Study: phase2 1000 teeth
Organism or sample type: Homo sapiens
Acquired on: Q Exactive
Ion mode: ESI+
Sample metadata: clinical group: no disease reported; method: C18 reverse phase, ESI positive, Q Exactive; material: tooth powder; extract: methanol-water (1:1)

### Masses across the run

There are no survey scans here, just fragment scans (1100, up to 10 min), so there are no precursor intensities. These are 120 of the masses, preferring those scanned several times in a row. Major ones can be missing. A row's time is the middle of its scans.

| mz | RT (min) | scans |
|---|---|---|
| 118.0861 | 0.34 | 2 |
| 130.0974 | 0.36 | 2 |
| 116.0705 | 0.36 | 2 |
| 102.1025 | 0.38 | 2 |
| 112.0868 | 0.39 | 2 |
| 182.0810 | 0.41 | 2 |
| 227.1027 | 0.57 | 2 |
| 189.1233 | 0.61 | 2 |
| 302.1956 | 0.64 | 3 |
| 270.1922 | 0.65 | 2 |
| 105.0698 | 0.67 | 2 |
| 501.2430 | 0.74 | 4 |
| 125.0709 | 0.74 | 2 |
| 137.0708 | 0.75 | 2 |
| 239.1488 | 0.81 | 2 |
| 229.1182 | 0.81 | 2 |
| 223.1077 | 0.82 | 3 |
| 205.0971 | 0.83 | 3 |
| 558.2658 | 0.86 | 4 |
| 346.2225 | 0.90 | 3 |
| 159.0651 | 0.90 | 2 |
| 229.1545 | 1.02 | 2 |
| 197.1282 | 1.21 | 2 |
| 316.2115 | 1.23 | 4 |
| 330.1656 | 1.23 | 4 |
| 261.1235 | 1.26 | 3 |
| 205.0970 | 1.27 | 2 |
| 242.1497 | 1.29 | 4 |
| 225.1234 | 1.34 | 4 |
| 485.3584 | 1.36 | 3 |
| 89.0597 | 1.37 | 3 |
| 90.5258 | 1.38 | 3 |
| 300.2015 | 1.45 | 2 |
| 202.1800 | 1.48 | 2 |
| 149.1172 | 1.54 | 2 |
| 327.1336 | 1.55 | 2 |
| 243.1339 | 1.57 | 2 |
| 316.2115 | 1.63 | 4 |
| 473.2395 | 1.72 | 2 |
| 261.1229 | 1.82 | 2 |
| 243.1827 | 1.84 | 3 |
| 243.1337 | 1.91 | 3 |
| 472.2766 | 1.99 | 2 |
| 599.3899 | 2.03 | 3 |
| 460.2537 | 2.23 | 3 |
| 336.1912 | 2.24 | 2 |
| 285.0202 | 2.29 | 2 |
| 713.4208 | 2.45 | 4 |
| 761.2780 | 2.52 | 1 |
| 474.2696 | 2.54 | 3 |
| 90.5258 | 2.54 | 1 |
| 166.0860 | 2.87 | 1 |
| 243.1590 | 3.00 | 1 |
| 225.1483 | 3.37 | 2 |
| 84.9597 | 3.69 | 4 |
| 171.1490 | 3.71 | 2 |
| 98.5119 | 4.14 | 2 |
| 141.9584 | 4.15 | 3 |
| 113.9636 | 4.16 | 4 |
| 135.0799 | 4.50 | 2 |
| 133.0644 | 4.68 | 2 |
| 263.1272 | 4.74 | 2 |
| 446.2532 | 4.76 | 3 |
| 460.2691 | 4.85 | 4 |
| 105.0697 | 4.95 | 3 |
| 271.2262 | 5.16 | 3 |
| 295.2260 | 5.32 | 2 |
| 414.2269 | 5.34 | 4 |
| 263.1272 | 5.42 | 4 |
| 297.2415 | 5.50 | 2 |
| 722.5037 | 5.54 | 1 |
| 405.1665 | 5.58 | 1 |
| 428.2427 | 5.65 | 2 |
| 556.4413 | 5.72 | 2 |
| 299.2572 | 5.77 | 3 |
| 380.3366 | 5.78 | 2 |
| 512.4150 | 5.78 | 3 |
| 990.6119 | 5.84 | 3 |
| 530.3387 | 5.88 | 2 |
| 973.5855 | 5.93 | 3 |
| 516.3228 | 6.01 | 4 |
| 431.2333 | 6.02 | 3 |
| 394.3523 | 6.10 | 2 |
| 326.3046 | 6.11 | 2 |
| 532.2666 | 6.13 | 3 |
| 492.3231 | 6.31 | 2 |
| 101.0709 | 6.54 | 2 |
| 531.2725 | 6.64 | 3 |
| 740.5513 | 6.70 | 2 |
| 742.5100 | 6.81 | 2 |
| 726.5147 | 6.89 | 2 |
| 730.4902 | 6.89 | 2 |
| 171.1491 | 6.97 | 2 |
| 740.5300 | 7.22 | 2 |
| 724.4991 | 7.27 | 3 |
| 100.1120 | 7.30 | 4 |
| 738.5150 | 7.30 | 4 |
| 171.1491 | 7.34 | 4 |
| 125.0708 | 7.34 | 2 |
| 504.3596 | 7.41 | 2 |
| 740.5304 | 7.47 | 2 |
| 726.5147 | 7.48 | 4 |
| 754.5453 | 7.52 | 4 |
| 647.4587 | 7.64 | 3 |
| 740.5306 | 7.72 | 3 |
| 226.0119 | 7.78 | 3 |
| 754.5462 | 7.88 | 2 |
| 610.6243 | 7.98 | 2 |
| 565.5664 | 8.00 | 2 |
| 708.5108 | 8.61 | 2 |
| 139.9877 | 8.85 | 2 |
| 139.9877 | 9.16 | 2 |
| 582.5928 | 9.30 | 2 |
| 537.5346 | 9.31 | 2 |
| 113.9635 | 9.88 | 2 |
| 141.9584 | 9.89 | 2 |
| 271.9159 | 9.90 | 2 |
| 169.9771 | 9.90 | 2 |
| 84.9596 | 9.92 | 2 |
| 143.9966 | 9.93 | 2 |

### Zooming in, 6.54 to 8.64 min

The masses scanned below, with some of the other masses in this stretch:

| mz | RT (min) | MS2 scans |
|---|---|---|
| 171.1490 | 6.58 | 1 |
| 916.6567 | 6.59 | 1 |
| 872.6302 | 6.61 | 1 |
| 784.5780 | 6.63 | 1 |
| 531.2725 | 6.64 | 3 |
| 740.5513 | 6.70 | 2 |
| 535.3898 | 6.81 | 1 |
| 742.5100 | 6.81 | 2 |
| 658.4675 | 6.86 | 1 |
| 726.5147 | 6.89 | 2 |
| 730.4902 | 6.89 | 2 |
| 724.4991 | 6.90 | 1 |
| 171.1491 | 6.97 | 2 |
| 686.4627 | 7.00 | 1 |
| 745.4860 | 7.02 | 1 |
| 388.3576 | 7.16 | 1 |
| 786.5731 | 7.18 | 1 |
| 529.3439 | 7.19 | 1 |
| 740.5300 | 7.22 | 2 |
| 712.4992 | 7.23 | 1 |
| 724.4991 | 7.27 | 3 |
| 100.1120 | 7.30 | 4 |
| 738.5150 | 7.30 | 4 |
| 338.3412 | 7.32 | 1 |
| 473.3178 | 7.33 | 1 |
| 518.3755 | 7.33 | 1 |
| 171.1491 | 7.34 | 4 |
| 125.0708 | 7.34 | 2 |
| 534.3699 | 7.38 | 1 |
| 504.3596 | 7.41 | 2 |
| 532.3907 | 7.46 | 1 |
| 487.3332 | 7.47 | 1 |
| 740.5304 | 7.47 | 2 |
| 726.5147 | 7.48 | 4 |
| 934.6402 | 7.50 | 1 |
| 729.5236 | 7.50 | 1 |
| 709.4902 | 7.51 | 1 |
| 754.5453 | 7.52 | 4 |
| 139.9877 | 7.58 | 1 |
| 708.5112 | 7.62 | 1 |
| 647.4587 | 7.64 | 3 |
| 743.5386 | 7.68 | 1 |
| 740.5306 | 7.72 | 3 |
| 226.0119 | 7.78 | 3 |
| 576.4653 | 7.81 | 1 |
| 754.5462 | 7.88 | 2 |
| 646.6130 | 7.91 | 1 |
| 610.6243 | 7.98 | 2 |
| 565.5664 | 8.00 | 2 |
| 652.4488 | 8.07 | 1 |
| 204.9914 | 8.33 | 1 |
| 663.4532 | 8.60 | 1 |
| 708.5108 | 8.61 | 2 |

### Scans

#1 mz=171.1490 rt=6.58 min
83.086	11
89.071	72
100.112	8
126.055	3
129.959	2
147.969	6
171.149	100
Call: Ion C9H19N2O+, likely [M+H]+ of C9H18N2O; structure open.
Ranked candidates for C9H18N2O [M+H]+: 1-Cyclohexyl-3-ethylurea, CCNC(=O)NC1CCCCC1, p=0.23; 2-amino-N-cyclohexylpropanamide, CC(N)C(=O)NC1CCCCC1, p=0.07; other, p=0.70
Peak formulas, by exact mass: 83.086 C6H11+ (loss of C3H8N2O); 89.071 C3H9N2O+ (loss of C6H10); 100.112 C6H14N+ (loss of C3H5NO); 171.149 C9H19N2O+ (precursor)

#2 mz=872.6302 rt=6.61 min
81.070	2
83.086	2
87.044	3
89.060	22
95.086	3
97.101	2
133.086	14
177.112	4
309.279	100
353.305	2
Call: Ion C44H90NO15+, likely [M+NH4]+ of C44H86O15; structure open.
Ranked candidates for C44H86O15 [M+NH4]+: CCCCCCCCC=CCCCCCCCC(=O)OCCOCCOCCOCCOCCOCCOCCOCCOCCOCCOCCOCCOCCO (in silico), p=0.20; other, p=0.80
Peak formulas, by exact mass: 89.060 C4H9O2+; 133.086 C6H13O3+; 309.279 C20H37O2+

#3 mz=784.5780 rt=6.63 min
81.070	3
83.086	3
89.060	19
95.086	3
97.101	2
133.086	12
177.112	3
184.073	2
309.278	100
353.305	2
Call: Ion C40H82NO13+, likely [M+NH4]+ of C40H78O13; structure open.
Ranked candidates for C40H78O13 [M+NH4]+: CCCCCCCCC=CCCCCCCCC(=O)OCCOCCOCCOCCOCCOCCOCCOCCOCCOCCOCCO (in silico), p=0.20; other, p=0.80
Peak formulas, by exact mass: 89.060 C4H9O2+; 133.086 C6H13O3+; 309.278 C20H37O2+

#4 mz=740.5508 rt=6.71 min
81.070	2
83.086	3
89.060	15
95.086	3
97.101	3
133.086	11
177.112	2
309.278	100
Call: Ion C38H78NO12+, likely [M+NH4]+ of C38H74O12; structure open. Likely class: Fatty Acyls.
Ranked candidates for C38H74O12 [M+NH4]+: CCCCCCCCC=CCCCCCCCC(=O)OCCOCCOCCOCCOCCOCCOCCOCCOCCOCCO (in silico), p=0.22; other, p=0.78
Peak formulas, by exact mass: 89.060 C4H9O2+; 133.086 C6H13O3+; 309.278 C20H37O2+

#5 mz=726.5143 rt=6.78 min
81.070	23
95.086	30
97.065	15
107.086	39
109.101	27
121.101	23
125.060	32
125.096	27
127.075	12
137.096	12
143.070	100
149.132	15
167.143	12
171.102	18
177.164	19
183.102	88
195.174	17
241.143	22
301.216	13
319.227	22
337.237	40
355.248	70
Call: Ion formula C40H72NO10+; adduct and structure open.
Peak formulas, by exact mass: 81.070 C6H9+; 95.086 C7H11+; 97.065 C6H9O+; 107.086 C8H11+; 109.101 C8H13+; 121.101 C9H13+; 125.060 C7H9O2+; 125.096 C8H13O+; 127.075 C7H11O2+; 137.096 C9H13O+; 143.070 C7H11O3+; 149.132 C11H17+; 167.143 C11H19O+; 171.102 C9H15O3+; 177.164 C13H21+; 183.102 C10H15O3+; 195.174 C13H23O+; 241.143 C13H21O4+; 301.216 C20H29O2+; 319.227 C20H31O3+; 337.237 C20H33O4+; 355.248 C20H35O5+

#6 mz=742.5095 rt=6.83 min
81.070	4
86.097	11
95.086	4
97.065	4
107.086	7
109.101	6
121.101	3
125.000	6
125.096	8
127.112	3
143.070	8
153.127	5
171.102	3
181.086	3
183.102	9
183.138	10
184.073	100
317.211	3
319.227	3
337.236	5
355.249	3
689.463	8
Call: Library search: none. No confident formula. Fragments with one fitting formula: 143.070 C7H11O3+, 125.096 C8H13O+, 109.101 C8H13+, 107.086 C8H11+, 86.097 C5H12N+.

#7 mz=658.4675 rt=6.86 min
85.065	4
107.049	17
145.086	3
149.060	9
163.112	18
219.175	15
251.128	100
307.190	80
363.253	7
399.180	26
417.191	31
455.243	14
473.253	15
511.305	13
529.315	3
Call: Ion C39H64NO7+, likely [M+NH4]+ of C39H60O7; structure open. Likely class: Benzene and substituted derivatives.
Ranked candidates for C39H60O7 [M+NH4]+: CC(CO)(COC(=O)CCc1cc(C(C)(C)C)c(O)c(C(C)(C)C)c1)COC(=O)CCc1cc(C(C)(C)C)c(O)c(C(C)(C)C)c1 (in silico), p=0.16; other, p=0.84
Peak formulas, by exact mass: 85.065 C5H9O+; 107.049 C7H7O+; 149.060 C9H9O2+; 163.112 C11H15O+; 219.175 C15H23O+; 251.128 C14H19O4+; 307.190 C18H27O4+; 363.253 C22H35O4+; 417.191 C23H29O7+; 473.253 C27H37O7+

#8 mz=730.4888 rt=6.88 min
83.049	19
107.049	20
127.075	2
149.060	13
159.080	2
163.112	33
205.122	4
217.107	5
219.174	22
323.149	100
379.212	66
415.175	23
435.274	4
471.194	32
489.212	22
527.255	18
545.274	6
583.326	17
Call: Ion C42H68NO9+, likely [M+NH4]+ of C42H64O9; structure open. Likely class: Benzene and substituted derivatives.
Ranked candidates for C42H64O9 [M+NH4]+: CCC(=O)OCC(CO)(COC(=O)CCc1cc(C(C)(C)C)c(O)c(C(C)(C)C)c1)COC(=O)CCc1cc(C(C)(C)C)c(O)c(C(C)(C)C)c1 (in silico), p=0.12; CC(C)(C)c1cc(CCC(=O)OCC(CO)(COCC2CO2)COC(=O)CCc2cc(C(C)(C)C)c(O)c(C(C)(C)C)c2)cc(C(C)(C)C)c1O (in silico), p=0.08; other, p=0.80
Peak formulas, by exact mass: 83.049 C5H7O+; 107.049 C7H7O+; 149.060 C9H9O2+; 163.112 C11H15O+; 205.122 C13H17O2+; 217.107 C10H17O5+; 219.174 C15H23O+; 323.149 C17H23O6+; 379.212 C21H31O6+; 415.175 C23H27O7+; 435.274 C25H39O6+; 489.212 C26H33O9+; 545.274 C30H41O9+

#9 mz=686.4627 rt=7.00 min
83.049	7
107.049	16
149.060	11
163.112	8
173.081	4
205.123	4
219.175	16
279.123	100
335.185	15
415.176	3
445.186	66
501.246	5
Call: Ion C40H64NO8+, likely [M+NH4]+ of C40H60O8; structure open. Likely class: Benzene and substituted derivatives.
Ranked candidates for C40H60O8 [M+NH4]+: CC(C)(C)c1cc(CCC(=O)OCC2(COC(=O)CCc3cc(C(C)(C)C)c(O)c(C(C)(C)C)c3)COCOC2)cc(C(C)(C)C)c1O (in silico), p=0.19; CC(COC=O)(COC(=O)CCc1cc(C(C)(C)C)c(O)c(C(C)(C)C)c1)COC(=O)CCc1cc(C(C)(C)C)c(O)c(C(C)(C)C)c1, p=0.05; other, p=0.76
Peak formulas, by exact mass: 83.049 C5H7O+; 107.049 C7H7O+; 149.060 C9H9O2+; 163.112 C11H15O+; 219.175 C15H23O+; 279.123 C15H19O5+; 335.185 C19H27O5+; 445.186 C24H29O8+; 501.246 C28H37O8+

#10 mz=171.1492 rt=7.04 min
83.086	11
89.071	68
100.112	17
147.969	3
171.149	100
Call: Ion C9H19N2O+, likely [M+H]+ of C9H18N2O; structure open.
Ranked candidates for C9H18N2O [M+H]+: 1-Cyclohexyl-3-ethylurea, CCNC(=O)NC1CCCCC1, p=0.24; 2-amino-N-cyclohexylpropanamide, CC(N)C(=O)NC1CCCCC1, p=0.07; other, p=0.69
Peak formulas, by exact mass: 83.086 C6H11+ (loss of C3H8N2O); 89.071 C3H9N2O+ (loss of C6H10); 100.112 C6H14N+ (loss of C3H5NO); 171.149 C9H19N2O+ (precursor)

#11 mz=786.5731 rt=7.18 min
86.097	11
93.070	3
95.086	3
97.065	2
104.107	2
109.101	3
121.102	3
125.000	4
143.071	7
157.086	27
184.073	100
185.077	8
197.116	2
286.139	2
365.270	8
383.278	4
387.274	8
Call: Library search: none. No confident formula. Fragments with one fitting formula: 157.086 C8H13O3+, 143.071 C7H11O3+, 86.097 C5H12N+.

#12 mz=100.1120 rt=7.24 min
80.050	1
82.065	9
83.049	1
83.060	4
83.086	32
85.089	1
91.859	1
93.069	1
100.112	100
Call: Ion formula C6H14N+; adduct and structure open.
Peak formulas, by exact mass: 83.086 C6H11+ (loss of NH3); 100.112 C6H14N+ (precursor)

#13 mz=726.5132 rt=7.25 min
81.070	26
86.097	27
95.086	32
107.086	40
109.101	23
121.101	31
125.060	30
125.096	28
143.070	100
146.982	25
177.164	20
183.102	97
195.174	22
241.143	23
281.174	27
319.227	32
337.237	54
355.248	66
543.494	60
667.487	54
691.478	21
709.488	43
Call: Ion formula C40H72NO10+; adduct and structure open.
Peak formulas, by exact mass: 81.070 C6H9+; 95.086 C7H11+; 107.086 C8H11+; 109.101 C8H13+; 121.101 C9H13+; 125.060 C7H9O2+; 125.096 C8H13O+; 143.070 C7H11O3+; 177.164 C13H21+; 183.102 C10H15O3+; 195.174 C13H23O+; 241.143 C13H21O4+; 281.174 C16H25O4+; 319.227 C20H31O3+; 337.237 C20H33O4+; 355.248 C20H35O5+; 691.478 C40H67O9+ (loss of H2O + NH3); 709.488 C40H69O10+ (loss of NH3)

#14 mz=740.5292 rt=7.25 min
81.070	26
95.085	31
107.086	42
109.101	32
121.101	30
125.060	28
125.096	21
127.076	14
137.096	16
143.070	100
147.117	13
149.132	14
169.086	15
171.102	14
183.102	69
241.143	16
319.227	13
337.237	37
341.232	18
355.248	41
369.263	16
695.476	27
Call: Ion C41H74NO10+, likely [M+NH4]+ of C41H70O10; structure open.
Peak formulas, by exact mass: 81.070 C6H9+; 95.085 C7H11+; 107.086 C8H11+; 109.101 C8H13+; 121.101 C9H13+; 125.060 C7H9O2+; 125.096 C8H13O+; 127.076 C7H11O2+; 137.096 C9H13O+; 143.070 C7H11O3+; 147.117 C11H15+; 149.132 C11H17+; 169.086 C9H13O3+; 171.102 C9H15O3+; 183.102 C10H15O3+; 241.143 C13H21O4+; 319.227 C20H31O3+; 337.237 C20H33O4+; 341.232 C19H33O5+; 355.248 C20H35O5+; 369.263 C21H37O5+; 695.476 C39H67O10+ (loss of C2H7N)

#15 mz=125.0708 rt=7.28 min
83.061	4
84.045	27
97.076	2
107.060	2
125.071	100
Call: Ion formula C6H9N2O+; adduct and structure open.
Peak formulas, by exact mass: 83.061 C4H7N2+ (loss of C2H2O); 84.045 C4H6NO+ (loss of C2H3N); 97.076 C5H9N2+ (loss of CO); 107.060 C6H7N2+ (loss of H2O); 125.071 C6H9N2O+ (precursor)

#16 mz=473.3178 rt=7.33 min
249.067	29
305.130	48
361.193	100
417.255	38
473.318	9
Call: Ion C29H46O3P+, likely [M+H]+ of C29H45O3P; structure open. Likely class: Benzene and substituted derivatives.
Ranked candidates for C29H45O3P [M+H]+: CC(C)(C)c1ccc(OP(C)(=O)Oc2ccc(C(C)(C)C)cc2C(C)(C)C)c(C(C)(C)C)c1, p=0.25; bis(2,4-ditert-butylphenyl) methyl phosphite, COP(Oc1ccc(C(C)(C)C)cc1C(C)(C)C)Oc1ccc(C(C)(C)C)cc1C(C)(C)C, p=0.14; Cc1cc(C(C)(C)C)c(OP(O)Oc2ccc(C(C)(C)C)cc2C(C)(C)C)c(C(C)(C)C)c1, p=0.11; other, p=0.50
Peak formulas, by exact mass: 249.067 C13H14O3P+; 305.130 C17H22O3P+; 361.193 C21H30O3P+; 417.255 C25H38O3P+ (loss of C4H8); 473.318 C29H46O3P+ (precursor)

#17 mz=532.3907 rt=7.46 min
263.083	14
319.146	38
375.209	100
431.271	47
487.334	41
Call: Ion formula C32H55NO3P+; adduct and structure open. Likely class: Benzene and substituted derivatives.
Peak formulas, by exact mass: 263.083 C14H16O3P+; 319.146 C18H24O3P+; 375.209 C22H32O3P+; 431.271 C26H40O3P+; 487.334 C30H48O3P+ (loss of C2H7N)

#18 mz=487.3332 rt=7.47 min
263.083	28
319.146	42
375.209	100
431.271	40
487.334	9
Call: Ion C30H48O3P+, likely [M+H]+ of C30H47O3P; structure open. Likely class: Benzene and substituted derivatives.
Ranked candidates for C30H47O3P [M+H]+: CCP(=O)(Oc1ccc(C(C)(C)C)cc1C(C)(C)C)Oc1ccc(C(C)(C)C)cc1C(C)(C)C (in silico), p=0.08; bis(2,4-ditert-butyl-6-methylphenyl) hydrogen phosphite, Cc1cc(C(C)(C)C)cc(C(C)(C)C)c1OP(O)Oc1c(C)cc(C(C)(C)C)cc1C(C)(C)C, p=0.06; bis(2,4-ditert-butylphenyl) ethyl phosphite, CCOP(Oc1ccc(C(C)(C)C)cc1C(C)(C)C)Oc1ccc(C(C)(C)C)cc1C(C)(C)C, p=0.04; bis(2,6-ditert-butyl-4-methylphenyl) hydrogen phosphite, Cc1cc(C(C)(C)C)c(OP(O)Oc2c(C(C)(C)C)cc(C)cc2C(C)(C)C)c(C(C)(C)C)c1, p=0.04; other, p=0.78
Peak formulas, by exact mass: 263.083 C14H16O3P+; 319.146 C18H24O3P+; 375.209 C22H32O3P+; 431.271 C26H40O3P+ (loss of C4H8); 487.334 C30H48O3P+ (precursor)

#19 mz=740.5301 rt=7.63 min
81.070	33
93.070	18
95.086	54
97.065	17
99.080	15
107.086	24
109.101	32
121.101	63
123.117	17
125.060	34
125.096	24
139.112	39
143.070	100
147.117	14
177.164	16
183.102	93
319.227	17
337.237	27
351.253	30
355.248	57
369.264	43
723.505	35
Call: Ion formula C41H74NO10+; adduct and structure open.
Peak formulas, by exact mass: 81.070 C6H9+; 93.070 C7H9+; 95.086 C7H11+; 97.065 C6H9O+; 99.080 C6H11O+; 107.086 C8H11+; 109.101 C8H13+; 121.101 C9H13+; 123.117 C9H15+; 125.060 C7H9O2+; 125.096 C8H13O+; 139.112 C9H15O+; 143.070 C7H11O3+; 147.117 C11H15+; 177.164 C13H21+; 183.102 C10H15O3+; 319.227 C20H31O3+; 337.237 C20H33O4+; 351.253 C21H35O4+; 355.248 C20H35O5+; 369.264 C21H37O5+; 723.505 C41H71O10+ (loss of NH3)

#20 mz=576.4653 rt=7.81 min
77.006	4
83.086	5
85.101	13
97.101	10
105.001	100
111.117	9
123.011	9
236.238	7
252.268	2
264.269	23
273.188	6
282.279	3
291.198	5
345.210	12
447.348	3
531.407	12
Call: Ion formula C32H66NO5S+; adduct and structure open. Likely class: Carboxylic acids and derivatives.
Peak formulas, by exact mass: 77.006 C2H5OS+; 83.086 C6H11+; 85.101 C6H13+; 97.101 C7H13+; 105.001 C3H5O2S+; 111.117 C8H15+; 123.011 C3H7O3S+; 236.238 C16H30N+; 264.269 C18H34N+; 273.188 C15H29O2S+; 291.198 C15H31O3S+; 531.407 C30H59O5S+ (loss of C2H7N)

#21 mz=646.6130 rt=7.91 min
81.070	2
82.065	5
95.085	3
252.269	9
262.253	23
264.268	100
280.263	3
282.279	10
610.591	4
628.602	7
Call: ceramide; Cer 18:1;O2/24:2; C42H79NO3; [M+H]+.
Peak formulas, by exact mass: 82.065 C5H8N+; 252.269 C17H34N+; 262.253 C18H32N+; 264.268 C18H34N+; 282.279 C18H36NO+; 628.602 C42H78NO2+ (loss of H2O)

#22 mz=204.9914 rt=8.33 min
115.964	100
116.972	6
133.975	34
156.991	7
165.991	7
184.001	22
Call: Likely inorganic or metal-containing ion.

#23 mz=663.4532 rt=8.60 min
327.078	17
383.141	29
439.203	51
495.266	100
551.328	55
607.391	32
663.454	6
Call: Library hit: Tris(2,4-di-tert-butylphenyl)phosphate; C42H63O4P; [M+H]+; CC(C)(C)c1ccc(OP(=O)(Oc2ccc(C(C)(C)C)cc2C(C)(C)C)Oc2ccc(C(C)(C)C)cc2C(C)(C)C)c(C(C)(C)C)c1. (Organic acids and derivatives / Organic phosphoric acids and derivatives).
Peak formulas, by exact mass: 383.141 C22H24O4P+; 439.203 C26H32O4P+; 495.266 C30H40O4P+; 551.328 C34H48O4P+; 607.391 C38H56O4P+ (loss of C4H8); 663.454 C42H64O4P+ (precursor)

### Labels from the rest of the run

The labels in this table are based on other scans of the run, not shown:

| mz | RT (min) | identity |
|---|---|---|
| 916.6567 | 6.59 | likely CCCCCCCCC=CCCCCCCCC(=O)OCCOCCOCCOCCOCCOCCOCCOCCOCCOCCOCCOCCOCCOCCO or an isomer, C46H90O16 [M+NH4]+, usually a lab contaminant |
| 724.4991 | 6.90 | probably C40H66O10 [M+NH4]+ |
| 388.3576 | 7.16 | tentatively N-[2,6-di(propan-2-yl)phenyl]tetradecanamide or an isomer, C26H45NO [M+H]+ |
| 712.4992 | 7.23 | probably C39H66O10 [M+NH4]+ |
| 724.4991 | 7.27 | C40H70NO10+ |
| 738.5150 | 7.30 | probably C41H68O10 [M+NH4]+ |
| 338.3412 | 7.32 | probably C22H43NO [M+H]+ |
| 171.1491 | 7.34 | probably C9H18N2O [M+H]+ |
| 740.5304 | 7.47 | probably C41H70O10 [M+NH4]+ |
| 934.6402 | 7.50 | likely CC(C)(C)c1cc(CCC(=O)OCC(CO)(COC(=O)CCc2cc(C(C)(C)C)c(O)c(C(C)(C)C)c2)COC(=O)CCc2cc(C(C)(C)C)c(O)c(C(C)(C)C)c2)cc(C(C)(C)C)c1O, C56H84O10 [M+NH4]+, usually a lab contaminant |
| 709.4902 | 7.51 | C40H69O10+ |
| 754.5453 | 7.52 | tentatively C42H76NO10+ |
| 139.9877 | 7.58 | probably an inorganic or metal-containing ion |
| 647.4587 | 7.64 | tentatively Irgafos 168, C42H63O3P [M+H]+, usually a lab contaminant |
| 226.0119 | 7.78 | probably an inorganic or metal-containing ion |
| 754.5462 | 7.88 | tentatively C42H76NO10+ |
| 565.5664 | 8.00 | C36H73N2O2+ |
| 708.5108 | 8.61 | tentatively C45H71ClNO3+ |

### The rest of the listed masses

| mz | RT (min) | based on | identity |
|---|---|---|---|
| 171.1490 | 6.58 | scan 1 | probably C9H18N2O [M+H]+ |
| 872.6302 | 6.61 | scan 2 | probably C44H86O15 [M+NH4]+ |
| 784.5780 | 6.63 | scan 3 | probably C40H78O13 [M+NH4]+ |
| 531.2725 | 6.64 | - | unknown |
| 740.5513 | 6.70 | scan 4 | probably C38H74O12 [M+NH4]+ |
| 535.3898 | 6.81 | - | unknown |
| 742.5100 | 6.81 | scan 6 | unknown |
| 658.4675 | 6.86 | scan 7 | probably C39H60O7 [M+NH4]+ |
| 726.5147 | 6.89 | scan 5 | C40H72NO10+ |
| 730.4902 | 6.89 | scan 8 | probably C42H64O9 [M+NH4]+ |
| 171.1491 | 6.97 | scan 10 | probably C9H18N2O [M+H]+ |
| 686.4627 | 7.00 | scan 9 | probably C40H60O8 [M+NH4]+ |
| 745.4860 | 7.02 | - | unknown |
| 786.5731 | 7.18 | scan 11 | unknown |
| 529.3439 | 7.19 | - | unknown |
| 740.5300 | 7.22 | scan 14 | probably C41H70O10 [M+NH4]+ |
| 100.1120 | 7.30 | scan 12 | C6H14N+ |
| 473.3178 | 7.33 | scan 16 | probably C29H45O3P [M+H]+ |
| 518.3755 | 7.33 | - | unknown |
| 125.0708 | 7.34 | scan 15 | C6H9N2O+ |
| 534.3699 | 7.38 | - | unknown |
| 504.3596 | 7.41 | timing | probably [M+NH4]+ of the molecule that gives 487.3332 (C30H47O3P) |
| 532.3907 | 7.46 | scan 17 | C32H55NO3P+ |
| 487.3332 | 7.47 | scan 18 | probably C30H47O3P [M+H]+ |
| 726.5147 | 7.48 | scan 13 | C40H72NO10+ |
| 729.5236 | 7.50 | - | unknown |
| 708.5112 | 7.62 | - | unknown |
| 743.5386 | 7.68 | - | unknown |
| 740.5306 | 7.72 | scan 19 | C41H74NO10+ |
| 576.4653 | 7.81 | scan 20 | C32H66NO5S+ |
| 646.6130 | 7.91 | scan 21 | Cer 18:1;O2/24:2, C42H79NO3 [M+H]+ |
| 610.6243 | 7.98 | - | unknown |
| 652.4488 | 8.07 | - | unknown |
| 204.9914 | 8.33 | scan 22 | probably an inorganic or metal-containing ion |
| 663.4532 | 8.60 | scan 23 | putatively Tris(2,4-di-tert-butylphenyl)phosphate, C42H63O4P [M+H]+, usually a lab contaminant |

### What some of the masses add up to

- At 7.47 min, 2 masses probably come from one molecule, C30H47O3P: 487.3332 [M+H]+ and 504.3596 [M+NH4]+.